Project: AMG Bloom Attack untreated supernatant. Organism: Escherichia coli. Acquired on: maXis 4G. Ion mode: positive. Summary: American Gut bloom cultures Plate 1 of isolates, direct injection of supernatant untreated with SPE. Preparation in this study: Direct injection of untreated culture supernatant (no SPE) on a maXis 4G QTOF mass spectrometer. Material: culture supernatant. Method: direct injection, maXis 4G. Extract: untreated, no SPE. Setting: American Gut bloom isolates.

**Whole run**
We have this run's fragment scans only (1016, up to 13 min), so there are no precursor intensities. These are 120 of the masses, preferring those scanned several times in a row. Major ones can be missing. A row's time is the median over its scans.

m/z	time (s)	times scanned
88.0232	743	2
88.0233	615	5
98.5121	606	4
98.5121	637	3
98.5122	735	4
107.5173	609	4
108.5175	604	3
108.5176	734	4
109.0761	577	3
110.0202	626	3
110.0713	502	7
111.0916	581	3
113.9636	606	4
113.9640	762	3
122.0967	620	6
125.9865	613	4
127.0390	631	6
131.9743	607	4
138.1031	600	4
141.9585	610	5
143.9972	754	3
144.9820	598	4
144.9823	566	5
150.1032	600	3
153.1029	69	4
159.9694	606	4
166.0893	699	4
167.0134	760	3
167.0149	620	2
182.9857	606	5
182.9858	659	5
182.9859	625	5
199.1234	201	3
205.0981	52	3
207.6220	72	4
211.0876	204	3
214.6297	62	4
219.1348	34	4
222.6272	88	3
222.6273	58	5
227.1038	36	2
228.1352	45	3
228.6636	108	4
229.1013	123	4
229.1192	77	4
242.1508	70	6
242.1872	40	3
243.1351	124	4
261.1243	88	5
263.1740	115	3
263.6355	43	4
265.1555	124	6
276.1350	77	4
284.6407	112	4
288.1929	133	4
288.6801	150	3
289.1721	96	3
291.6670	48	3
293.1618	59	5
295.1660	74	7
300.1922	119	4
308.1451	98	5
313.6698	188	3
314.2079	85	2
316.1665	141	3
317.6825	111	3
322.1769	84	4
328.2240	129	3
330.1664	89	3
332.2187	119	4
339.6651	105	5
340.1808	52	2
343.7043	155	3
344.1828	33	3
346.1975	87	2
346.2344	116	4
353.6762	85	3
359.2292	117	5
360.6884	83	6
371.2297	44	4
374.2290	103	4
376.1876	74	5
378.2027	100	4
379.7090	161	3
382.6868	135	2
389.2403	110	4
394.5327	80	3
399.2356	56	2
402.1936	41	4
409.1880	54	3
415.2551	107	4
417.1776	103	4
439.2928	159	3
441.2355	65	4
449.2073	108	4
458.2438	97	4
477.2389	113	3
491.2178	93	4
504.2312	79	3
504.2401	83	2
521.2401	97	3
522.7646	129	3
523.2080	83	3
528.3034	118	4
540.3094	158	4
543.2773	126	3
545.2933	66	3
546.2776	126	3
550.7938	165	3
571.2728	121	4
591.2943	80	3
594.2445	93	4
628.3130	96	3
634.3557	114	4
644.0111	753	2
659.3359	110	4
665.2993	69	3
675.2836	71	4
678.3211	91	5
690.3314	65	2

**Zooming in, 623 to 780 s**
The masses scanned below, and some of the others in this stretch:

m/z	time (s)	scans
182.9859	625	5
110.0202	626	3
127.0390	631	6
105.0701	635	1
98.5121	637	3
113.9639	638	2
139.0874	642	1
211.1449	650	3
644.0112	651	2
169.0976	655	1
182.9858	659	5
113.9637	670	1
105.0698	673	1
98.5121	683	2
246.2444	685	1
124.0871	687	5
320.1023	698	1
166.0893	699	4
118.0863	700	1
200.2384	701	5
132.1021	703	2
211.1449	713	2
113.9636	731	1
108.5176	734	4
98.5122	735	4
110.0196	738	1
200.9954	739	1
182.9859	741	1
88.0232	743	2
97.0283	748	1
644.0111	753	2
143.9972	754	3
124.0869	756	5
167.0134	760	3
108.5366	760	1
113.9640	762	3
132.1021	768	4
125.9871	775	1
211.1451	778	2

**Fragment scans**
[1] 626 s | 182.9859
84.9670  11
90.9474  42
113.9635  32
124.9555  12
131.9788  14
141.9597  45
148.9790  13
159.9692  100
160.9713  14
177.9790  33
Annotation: Reads as inorganic or metal-containing ion. Estimated probability 0.80.

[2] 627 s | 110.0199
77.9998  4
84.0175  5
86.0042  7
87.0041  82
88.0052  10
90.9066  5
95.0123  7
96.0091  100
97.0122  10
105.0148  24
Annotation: Reads as inorganic or metal-containing ion. This scan alone may not settle the call. Estimated probability 0.80.

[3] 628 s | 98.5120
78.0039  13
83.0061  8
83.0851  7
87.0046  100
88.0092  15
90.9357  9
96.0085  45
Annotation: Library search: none. No formula scored well.

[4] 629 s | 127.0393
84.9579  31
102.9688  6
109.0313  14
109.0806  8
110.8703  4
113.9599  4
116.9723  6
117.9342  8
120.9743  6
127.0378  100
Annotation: Tentative composition C6H7O3+.

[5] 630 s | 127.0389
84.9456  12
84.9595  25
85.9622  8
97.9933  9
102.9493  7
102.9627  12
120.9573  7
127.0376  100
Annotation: Tentative composition C6H7O3+. This scan alone may not settle the call.

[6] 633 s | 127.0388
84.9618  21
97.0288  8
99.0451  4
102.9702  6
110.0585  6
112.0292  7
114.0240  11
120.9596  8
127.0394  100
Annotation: Tentative composition C6H7O3+. This scan alone may not settle the call.

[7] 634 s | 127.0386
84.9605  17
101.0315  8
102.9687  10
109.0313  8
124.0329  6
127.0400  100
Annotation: Tentative composition C6H7O3+. This scan alone may not settle the call.

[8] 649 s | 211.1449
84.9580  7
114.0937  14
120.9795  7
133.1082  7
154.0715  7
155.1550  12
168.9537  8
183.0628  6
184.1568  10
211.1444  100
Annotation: C11H19N2O2+; most likely C11H18N2O2 as [M+H]+. No structure assigned.

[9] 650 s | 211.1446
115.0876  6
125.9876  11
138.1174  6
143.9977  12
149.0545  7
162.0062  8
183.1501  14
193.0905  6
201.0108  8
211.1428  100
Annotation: Tentative composition C11H19N2O2+.

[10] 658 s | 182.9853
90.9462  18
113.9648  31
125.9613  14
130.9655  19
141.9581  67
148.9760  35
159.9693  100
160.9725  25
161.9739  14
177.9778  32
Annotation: Reads as inorganic or metal-containing ion. This scan alone may not settle the call. Estimated probability 0.78.

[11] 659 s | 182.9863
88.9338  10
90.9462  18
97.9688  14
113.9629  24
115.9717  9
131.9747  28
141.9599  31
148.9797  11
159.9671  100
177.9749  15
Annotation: Reads as inorganic or metal-containing ion. This scan alone may not settle the call. Estimated probability 0.77.

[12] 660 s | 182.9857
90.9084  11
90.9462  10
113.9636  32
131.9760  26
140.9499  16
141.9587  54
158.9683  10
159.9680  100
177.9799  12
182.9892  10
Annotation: Reads as inorganic or metal-containing ion. This scan alone may not settle the call. Estimated probability 0.78.

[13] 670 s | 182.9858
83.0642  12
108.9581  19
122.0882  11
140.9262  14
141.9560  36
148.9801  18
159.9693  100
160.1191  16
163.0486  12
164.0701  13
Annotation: Reads as inorganic or metal-containing ion. This scan alone may not settle the call. Estimated probability 0.77.

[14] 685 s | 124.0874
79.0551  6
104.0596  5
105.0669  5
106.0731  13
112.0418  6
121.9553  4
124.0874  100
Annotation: Tentative composition C6H10N3+.

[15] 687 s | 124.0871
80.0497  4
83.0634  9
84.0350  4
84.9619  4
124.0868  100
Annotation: Ion formula C6H10N3+; adduct and structure open.

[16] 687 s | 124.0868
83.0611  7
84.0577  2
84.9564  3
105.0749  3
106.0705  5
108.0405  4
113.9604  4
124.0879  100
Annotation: Tentative composition C6H10N3+.

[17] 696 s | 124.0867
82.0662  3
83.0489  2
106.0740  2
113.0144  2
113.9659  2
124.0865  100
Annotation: Tentative composition C6H10N3+.

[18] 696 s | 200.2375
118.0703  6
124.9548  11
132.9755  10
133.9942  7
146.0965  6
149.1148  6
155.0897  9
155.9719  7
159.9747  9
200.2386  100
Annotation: Tentative composition C13H30N+.

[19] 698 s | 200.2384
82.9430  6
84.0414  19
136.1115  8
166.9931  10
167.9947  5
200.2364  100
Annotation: Tentative composition C13H30N+.

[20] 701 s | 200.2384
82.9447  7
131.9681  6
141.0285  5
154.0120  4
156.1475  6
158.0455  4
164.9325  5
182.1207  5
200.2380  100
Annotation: Tentative composition C13H30N+.

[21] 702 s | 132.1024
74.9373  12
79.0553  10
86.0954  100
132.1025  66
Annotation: Ion formula C6H14NO2+; adduct and structure open. This scan alone may not settle the call.

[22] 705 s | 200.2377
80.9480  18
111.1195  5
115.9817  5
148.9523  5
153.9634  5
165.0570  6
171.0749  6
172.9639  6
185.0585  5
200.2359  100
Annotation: Tentative composition C13H30N+.

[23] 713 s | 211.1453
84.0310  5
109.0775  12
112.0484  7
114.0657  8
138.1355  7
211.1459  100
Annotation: Tentative composition C11H19N2O2+.

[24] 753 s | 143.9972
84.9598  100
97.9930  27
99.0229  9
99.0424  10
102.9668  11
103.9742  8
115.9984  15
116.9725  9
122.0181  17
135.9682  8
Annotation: Reads as inorganic or metal-containing ion. This scan alone may not settle the call. Estimated probability 0.76.

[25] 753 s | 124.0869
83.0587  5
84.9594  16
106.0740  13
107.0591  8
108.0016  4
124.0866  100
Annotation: Tentative composition C6H10N3+. This scan alone may not settle the call.

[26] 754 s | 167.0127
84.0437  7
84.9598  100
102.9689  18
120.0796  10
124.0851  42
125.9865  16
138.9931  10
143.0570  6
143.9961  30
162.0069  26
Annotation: Likely calcium adduct ion: CaC5H7N2O2+. Estimated probability 0.89.

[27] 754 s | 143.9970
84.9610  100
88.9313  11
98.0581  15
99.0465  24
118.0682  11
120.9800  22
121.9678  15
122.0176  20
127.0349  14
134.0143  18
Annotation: Reads as inorganic or metal-containing ion. Estimated probability 0.80.

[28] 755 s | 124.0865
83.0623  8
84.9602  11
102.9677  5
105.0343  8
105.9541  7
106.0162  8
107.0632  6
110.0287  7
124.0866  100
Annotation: Tentative composition C6H10N3+. This scan alone may not settle the call.

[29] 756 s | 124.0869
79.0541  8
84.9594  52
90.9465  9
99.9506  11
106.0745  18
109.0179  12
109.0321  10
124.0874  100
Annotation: Tentative composition C6H10N3+. This scan alone may not settle the call.

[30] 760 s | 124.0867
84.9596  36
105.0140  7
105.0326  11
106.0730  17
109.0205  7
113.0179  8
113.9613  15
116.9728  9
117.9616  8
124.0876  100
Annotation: Ion formula C6H10N3+; adduct and structure open. This scan alone may not settle the call.

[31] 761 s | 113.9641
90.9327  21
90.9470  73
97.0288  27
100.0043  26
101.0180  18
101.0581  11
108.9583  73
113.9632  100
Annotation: Reads as inorganic or metal-containing ion. Estimated probability 0.80.

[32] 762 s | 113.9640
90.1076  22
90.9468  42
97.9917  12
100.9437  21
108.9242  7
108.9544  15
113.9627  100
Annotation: Likely iron adduct ion: FeC2H4NO+. Estimated probability 0.96.

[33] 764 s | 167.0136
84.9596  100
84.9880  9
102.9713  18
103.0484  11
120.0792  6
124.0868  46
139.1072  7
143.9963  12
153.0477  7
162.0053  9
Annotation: Likely calcium adduct ion: CaC5H7N2O2+. Estimated probability 0.89.

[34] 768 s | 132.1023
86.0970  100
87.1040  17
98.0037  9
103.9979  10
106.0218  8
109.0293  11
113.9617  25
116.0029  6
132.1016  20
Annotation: [M+H]+ of C6H13NO2; a weak lead is Leucine, CC(C)CC(N)C(=O)O or something close to it. Estimated probability 0.60. Class: Carboxylic acids and derivatives.
Annotated peaks:
- 86.0970 C5H12N+ (loss of CH2O2)
- 132.1016 C6H14NO2+ precursor

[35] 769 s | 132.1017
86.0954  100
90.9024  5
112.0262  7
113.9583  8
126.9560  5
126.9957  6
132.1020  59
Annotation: Ion formula C6H14NO2+; adduct and structure open. This scan alone may not settle the call.

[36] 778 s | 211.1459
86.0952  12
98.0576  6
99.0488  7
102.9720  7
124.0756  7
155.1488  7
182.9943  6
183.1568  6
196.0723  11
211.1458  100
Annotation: Tentative composition C11H19N2O2+. This scan alone may not settle the call.

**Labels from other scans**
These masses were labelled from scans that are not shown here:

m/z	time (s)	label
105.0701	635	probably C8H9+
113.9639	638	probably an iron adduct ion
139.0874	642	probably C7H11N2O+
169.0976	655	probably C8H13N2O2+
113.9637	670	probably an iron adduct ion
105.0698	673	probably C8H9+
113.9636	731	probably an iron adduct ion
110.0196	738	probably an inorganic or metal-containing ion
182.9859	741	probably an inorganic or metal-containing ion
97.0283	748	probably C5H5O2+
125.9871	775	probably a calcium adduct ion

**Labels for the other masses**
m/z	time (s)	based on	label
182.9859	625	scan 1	probably an inorganic or metal-containing ion
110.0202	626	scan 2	probably an inorganic or metal-containing ion
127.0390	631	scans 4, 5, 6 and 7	tentatively C6H7O3+
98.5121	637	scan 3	unknown
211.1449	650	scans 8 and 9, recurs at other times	probably C11H18N2O2 [M+H]+ (perhaps background, or a peak's tail)
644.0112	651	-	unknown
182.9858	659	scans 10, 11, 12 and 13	probably an inorganic or metal-containing ion
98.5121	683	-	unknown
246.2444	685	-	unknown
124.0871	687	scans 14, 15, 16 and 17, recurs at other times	tentatively C6H10N3+ (perhaps background, or a peak's tail)
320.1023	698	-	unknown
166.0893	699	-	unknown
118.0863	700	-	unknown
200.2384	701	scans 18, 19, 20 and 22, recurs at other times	tentatively C13H30N+ (perhaps background, or a peak's tail)
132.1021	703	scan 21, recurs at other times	probably C6H14NO2+ (perhaps background, or a peak's tail)
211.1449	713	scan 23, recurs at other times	tentatively C11H19N2O2+ (perhaps background, or a peak's tail)
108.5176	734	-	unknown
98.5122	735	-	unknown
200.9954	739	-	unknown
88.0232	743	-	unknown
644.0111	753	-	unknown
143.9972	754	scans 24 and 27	probably an inorganic or metal-containing ion
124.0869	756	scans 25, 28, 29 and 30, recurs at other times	tentatively C6H10N3+ (perhaps background, or a peak's tail)
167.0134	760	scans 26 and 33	probably a calcium adduct ion
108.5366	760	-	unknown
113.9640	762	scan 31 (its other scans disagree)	probably an inorganic or metal-containing ion
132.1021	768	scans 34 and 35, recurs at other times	tentatively Leucine or an isomer, C6H13NO2 [M+H]+ (perhaps background, or a peak's tail)
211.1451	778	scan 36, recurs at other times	tentatively C11H19N2O2+ (perhaps background, or a peak's tail)